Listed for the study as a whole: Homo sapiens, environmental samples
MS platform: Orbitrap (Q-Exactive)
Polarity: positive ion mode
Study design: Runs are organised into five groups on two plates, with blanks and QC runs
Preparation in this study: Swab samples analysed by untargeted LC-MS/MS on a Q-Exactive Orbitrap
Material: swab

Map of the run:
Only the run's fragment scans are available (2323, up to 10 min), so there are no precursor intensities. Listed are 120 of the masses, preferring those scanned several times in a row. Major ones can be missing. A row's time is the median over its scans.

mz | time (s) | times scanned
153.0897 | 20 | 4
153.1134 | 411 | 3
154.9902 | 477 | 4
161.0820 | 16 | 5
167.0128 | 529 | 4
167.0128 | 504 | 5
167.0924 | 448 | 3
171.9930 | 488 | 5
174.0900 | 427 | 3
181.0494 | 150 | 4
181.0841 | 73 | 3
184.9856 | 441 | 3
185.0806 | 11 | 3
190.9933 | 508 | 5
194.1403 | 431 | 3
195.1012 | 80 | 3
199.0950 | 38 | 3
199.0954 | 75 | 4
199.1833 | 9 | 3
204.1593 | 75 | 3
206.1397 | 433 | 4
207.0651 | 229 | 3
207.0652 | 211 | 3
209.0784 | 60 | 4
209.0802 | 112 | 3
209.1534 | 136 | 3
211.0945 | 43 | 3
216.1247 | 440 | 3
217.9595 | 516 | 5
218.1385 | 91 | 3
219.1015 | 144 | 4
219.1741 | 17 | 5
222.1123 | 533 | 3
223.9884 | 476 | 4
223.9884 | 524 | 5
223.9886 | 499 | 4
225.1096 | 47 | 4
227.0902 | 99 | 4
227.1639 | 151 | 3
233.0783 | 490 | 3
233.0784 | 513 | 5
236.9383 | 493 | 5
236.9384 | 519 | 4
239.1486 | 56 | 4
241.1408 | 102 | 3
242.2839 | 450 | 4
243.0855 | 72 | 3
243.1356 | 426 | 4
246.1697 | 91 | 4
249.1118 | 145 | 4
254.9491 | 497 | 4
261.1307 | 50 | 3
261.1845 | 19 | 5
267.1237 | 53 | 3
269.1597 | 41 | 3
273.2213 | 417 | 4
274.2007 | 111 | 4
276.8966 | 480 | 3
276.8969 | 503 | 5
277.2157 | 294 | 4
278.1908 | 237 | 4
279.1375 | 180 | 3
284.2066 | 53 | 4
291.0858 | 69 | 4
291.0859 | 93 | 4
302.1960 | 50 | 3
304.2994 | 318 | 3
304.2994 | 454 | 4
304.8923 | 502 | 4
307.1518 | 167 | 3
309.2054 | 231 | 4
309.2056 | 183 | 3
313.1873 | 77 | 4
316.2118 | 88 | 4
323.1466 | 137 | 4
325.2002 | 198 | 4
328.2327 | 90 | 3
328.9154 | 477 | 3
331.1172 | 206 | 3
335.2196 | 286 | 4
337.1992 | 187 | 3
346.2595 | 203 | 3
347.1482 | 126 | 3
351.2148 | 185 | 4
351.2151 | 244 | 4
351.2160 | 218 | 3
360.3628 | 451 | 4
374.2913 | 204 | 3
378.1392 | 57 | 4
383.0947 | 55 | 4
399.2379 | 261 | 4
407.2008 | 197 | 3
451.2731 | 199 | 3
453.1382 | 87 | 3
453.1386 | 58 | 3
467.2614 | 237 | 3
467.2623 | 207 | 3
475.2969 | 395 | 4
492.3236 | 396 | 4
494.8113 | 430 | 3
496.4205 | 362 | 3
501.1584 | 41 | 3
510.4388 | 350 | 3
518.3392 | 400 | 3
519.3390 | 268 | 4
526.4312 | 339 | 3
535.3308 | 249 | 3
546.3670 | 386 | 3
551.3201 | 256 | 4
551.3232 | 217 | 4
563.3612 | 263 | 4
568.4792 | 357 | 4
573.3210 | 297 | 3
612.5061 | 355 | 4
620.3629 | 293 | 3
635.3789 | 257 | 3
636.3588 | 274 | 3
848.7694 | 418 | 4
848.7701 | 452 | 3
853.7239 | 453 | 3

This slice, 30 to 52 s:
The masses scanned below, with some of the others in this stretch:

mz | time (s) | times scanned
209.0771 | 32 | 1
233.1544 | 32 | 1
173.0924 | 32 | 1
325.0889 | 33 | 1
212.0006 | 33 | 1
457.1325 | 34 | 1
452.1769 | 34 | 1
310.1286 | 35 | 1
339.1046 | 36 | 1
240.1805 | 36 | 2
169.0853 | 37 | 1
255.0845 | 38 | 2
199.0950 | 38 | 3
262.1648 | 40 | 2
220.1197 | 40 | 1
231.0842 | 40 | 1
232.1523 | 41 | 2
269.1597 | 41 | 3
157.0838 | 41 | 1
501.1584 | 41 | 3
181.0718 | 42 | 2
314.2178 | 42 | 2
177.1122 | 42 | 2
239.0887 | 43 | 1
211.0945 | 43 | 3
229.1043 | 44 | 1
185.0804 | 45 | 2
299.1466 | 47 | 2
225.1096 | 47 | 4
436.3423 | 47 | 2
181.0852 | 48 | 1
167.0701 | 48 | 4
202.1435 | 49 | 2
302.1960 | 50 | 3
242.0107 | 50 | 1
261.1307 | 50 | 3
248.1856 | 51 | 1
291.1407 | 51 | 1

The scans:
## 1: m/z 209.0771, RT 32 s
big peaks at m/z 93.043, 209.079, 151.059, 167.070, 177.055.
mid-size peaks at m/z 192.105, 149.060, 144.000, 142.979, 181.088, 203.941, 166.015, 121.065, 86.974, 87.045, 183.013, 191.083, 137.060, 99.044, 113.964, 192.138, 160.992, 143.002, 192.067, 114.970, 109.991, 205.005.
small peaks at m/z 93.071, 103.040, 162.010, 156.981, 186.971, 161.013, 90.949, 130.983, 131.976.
Best ion formula, uncertain: C9H14NaO4+. Another ion of the same compound would help confirm this. Much of the strong signal is not assigned to this ion.

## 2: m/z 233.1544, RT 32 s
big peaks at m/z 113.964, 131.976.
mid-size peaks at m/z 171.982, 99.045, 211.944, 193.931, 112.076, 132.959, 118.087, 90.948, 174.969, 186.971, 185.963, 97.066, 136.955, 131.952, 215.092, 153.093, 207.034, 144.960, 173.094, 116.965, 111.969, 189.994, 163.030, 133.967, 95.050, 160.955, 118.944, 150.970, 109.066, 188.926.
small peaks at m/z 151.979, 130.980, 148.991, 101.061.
No confident match or formula.

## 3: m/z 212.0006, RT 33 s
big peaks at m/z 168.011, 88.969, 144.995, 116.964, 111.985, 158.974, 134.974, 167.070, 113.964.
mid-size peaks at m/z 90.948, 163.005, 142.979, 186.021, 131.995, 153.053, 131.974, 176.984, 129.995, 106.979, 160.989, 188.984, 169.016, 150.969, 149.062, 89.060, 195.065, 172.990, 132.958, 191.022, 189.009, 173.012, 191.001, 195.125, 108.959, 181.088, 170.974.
Reads as iron adduct ion (FeC7H10NO3+).

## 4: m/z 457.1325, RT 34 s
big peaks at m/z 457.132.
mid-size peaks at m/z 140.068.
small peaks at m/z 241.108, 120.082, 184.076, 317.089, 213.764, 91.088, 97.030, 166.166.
Best ion formula, uncertain: C18H26NaO12+. Another ion of the same compound would help confirm this.

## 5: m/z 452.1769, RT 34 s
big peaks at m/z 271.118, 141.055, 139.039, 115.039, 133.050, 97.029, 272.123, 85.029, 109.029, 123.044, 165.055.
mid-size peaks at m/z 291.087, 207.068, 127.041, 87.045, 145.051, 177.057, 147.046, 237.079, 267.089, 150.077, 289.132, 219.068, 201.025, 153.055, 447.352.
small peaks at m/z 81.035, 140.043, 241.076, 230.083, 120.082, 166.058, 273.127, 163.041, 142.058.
[M+NH4]+ of C18H26O12; a weak lead is COc1cc(OC2OC(COC3OCC(O)(CO)C3O)C(O)C(O)C2O)ccc1O or something close to it.
Peak formulas, by exact mass:
85.029 C4H5O2+
97.029 C5H5O2+
109.029 C6H5O2+
115.039 C5H7O3+
123.044 C7H7O2+
133.050 C5H9O4+
139.039 C7H7O3+
141.055 C7H9O3+
153.055 C8H9O3+
165.055 C9H9O3+
177.057 C13H7N+•
207.068 C14H9NO+•
237.079 C15H11NO2+•
271.118 C13H19O6+
291.087 C15H15O6+

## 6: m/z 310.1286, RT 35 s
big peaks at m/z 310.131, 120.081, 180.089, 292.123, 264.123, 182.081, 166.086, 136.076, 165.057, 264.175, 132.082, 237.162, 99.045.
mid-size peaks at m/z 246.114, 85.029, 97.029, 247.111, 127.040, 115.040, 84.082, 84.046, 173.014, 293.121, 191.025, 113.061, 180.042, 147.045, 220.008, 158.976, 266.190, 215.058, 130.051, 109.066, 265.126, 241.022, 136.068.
Losses from the precursor: CH2O2 to 264.123, CH2O2 + H2O to 246.114. By mass alone: 136.076 C8H10NO+, 120.081 C8H10N+. Commonly read as 136.076 (tyrosine immonium), 120.081 (phenylalanine immonium), though other structures fit.

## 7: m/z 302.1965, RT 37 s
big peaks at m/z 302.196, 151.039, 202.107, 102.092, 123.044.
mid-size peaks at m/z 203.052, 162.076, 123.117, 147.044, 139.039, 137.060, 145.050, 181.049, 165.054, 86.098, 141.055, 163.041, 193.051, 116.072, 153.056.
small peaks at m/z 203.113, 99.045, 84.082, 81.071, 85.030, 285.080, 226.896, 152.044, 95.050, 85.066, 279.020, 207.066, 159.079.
Best ion formula, uncertain: C15H28NO5+.
Chance of each structure for C15H27NO5 [M+H]+:
22% CC1(C)CC(O)CC(C)(C)N1CCOC(=O)CCC(=O)O
8% CC1(C)CC(O)CC(C)(C)N1CCOC(=O)CCOC=O
70% something else
Peak formulas, by exact mass:
81.071 C6H9+
84.082 C5H10N+
102.092 C5H12NO+
123.044 C7H7O2+
123.117 C9H15+
137.060 C8H9O2+
139.039 C7H7O3+
141.055 C7H9O3+
145.050 C6H9O4+
147.044 C9H7O2+
151.039 C8H7O3+
162.076 C6H12NO4+
165.054 C9H9O3+
202.107 C9H16NO4+
302.196 C15H28NO5+ precursor

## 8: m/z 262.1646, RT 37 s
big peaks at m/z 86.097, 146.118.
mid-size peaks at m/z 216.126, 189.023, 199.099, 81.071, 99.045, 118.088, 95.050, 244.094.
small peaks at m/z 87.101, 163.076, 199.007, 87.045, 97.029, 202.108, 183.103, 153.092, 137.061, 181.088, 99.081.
Ion C12H24NO5+, likely [M+H]+ of C12H23NO5; structure open. Class: Carboxylic acids and derivatives.
Peak formulas, by exact mass:
86.097 C5H12N+
146.118 C7H16NO2+

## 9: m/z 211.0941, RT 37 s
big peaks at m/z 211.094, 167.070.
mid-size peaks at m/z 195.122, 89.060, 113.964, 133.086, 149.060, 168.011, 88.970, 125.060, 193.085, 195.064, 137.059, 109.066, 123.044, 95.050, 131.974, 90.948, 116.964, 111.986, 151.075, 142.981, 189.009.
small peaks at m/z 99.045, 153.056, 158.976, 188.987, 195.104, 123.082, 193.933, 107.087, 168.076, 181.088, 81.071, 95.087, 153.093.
Best ion formula, uncertain: C9H16NaO4+. This scan alone may not settle the call.

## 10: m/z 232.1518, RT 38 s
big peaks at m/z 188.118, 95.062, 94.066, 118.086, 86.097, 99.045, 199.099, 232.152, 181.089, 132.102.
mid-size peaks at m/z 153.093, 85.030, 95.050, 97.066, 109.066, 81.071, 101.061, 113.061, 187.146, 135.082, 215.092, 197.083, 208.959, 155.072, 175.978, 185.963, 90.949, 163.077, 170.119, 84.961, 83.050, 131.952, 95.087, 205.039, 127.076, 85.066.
Best ion formula, uncertain: C7H18N7O2+. Another ion of the same compound would help confirm this.

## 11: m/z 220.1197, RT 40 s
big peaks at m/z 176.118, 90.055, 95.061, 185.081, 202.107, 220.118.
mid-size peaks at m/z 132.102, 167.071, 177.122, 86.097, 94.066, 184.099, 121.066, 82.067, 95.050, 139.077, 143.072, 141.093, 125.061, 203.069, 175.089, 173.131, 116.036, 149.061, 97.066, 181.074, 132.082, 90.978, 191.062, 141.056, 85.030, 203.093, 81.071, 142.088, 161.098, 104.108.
Best ion formula, uncertain: C10H14N5O+. This scan alone may not settle the call.

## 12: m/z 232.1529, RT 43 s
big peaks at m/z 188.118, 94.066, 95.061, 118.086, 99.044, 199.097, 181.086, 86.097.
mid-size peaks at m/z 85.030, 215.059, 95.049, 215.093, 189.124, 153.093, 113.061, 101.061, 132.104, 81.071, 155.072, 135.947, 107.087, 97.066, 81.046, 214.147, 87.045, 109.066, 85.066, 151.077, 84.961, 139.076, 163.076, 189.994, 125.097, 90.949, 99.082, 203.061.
Best ion formula, uncertain: C11H22NO4+.

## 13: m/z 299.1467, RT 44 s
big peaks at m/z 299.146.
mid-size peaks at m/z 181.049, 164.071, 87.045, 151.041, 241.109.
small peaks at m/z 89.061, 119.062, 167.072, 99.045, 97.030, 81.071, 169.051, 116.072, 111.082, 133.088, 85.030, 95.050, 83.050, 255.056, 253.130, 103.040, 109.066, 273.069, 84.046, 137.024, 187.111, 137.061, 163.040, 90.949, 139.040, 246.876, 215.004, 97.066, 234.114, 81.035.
Best ion formula, uncertain: C13H24NaO6+. This scan alone may not settle the call.

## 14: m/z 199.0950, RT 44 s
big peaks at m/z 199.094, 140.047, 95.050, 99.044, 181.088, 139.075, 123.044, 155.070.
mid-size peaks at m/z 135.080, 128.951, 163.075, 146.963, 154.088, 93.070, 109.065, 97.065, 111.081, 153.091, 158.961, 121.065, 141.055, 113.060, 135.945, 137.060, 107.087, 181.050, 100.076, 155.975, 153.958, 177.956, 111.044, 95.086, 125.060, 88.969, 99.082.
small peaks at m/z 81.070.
Losses from the precursor: 2 H2O to 163.075, CH2O2 to 153.091. By mass alone: 155.070 C8H11O3+, 141.055 C7H9O3+, 125.060 C7H9O2+, 123.044 C7H7O2+, 121.065 C8H9O+, 113.060 C6H9O2+, 111.081 C7H11O+, 111.044 C6H7O2+, 109.065 C7H9O+, 99.044 C5H7O2+, 97.065 C6H9O+, 95.086 C7H11+, 95.050 C6H7O+, 93.070 C7H9+.

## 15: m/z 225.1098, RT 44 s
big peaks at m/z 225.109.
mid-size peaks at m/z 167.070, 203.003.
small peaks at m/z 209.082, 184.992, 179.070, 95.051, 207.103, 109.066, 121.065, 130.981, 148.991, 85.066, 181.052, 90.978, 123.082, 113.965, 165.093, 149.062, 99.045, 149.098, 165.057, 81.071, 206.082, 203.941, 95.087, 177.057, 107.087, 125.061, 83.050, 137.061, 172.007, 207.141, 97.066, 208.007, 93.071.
Best ion formula, uncertain: C10H18NaO4+. This scan alone may not settle the call.

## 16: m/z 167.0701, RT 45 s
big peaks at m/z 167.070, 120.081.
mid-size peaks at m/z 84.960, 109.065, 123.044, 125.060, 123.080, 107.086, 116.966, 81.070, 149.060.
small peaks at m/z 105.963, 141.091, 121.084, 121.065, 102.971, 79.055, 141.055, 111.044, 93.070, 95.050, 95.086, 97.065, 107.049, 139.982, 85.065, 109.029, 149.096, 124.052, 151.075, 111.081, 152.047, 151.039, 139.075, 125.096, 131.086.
Losses from the precursor: H2O to 149.060, C2H2O to 125.060, CH2O2 to 121.065, C3H2O3 to 81.070. By mass alone: 141.055 C7H9O3+, 125.060 C7H9O2+, 123.044 C7H7O2+, 121.065 C8H9O+, 111.081 C7H11O+, 111.044 C6H7O2+, 109.065 C7H9O+, 109.029 C6H5O2+, 107.086 C8H11+, 107.049 C7H7O+, 97.065 C6H9O+, 95.086 C7H11+, 95.050 C6H7O+, 93.070 C7H9+, 85.065 C5H9O+, 81.070 C6H9+, 79.055 C6H7+.

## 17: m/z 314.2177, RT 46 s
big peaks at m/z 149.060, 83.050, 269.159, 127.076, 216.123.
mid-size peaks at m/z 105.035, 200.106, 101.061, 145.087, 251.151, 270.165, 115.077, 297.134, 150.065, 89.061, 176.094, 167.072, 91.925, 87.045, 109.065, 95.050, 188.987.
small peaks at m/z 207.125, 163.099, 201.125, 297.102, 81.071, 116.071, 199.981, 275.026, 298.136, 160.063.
Best ion formula, uncertain: C13H32NO7+. This scan alone may not settle the call.
Peak formulas, by exact mass:
89.061 C4H9O2+
95.050 C6H7O+
109.065 C7H9O+
127.076 C7H11O2+
149.060 C9H9O2+
216.123 C10H18NO4+
269.159 C11H25O7+ loss of C2H7N

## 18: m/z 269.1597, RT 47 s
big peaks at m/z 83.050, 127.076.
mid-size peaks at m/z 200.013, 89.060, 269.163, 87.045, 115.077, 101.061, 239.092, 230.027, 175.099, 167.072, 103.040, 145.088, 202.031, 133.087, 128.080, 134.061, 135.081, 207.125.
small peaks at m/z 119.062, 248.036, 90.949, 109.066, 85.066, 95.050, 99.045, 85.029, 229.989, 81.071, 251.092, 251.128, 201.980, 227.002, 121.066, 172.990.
Ion C11H25O7+, likely [M+H]+ of C11H24O7; structure open. This scan alone may not settle the call.
Chance of each structure for C11H24O7 [M+H]+:
7% OCCOCCOCCOCC(O)COCCO (in silico)
5% 1,3-bis[2-(2-hydroxyethoxy)ethoxy]propan-2-ol, OCCOCCOCC(O)COCCOCCO
88% something else
Peak formulas, by exact mass:
83.050 C5H7O+
85.029 C4H5O2+
89.060 C4H9O2+
99.045 C5H7O2+
109.066 C7H9O+
127.076 C7H11O2+
269.163 C11H25O7+ precursor

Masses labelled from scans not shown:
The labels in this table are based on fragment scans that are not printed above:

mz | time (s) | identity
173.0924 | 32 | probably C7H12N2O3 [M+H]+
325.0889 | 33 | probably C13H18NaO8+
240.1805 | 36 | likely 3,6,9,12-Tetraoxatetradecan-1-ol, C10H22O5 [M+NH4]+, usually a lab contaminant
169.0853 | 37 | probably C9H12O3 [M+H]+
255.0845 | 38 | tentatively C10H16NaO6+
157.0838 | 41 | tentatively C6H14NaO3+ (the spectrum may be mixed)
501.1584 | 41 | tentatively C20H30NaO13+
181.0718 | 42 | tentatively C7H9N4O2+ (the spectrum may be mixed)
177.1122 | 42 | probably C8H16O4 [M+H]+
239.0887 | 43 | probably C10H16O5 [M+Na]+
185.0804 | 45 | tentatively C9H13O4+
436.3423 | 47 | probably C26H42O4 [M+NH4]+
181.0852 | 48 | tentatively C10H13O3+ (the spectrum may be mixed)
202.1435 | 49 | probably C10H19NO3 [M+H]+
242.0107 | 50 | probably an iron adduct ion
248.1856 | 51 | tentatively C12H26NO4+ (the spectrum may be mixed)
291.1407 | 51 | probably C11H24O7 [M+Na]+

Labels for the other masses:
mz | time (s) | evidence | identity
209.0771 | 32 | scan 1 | tentatively C9H14NaO4+ (the spectrum may be mixed)
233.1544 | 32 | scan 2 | not assigned
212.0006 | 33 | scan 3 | probably an iron adduct ion
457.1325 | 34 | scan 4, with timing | probably [M+Na]+ of the molecule that gives 452.1769 (C18H26O12)
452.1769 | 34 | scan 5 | tentatively COc1cc(OC2OC(COC3OCC(O)(CO)C3O)C(O)C(O)C2O)ccc1O or an isomer, C18H26O12 [M+NH4]+
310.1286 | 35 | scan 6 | not assigned
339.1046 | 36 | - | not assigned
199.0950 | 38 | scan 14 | not assigned
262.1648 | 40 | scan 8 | probably C12H23NO5 [M+H]+
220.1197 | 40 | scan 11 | tentatively C10H14N5O+
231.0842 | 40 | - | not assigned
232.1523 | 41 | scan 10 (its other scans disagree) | tentatively C7H18N7O2+
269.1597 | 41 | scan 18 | probably C11H24O7 [M+H]+
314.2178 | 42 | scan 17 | tentatively C13H32NO7+
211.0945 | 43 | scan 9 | tentatively C9H16NaO4+
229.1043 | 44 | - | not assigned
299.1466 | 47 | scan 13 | tentatively C13H24NaO6+
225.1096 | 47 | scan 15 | tentatively C10H18NaO4+
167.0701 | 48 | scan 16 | not assigned
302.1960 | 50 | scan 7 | tentatively C15H28NO5+
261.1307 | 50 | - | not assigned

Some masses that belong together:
- At 34 s, 2 masses probably come from one molecule, tentatively COc1cc(OC2OC(COC3OCC(O)(CO)C3O)C(O)C(O)C2O)ccc1O or an isomer (C18H26O12): 452.1769 [M+NH4]+ and 457.1325 [M+Na]+.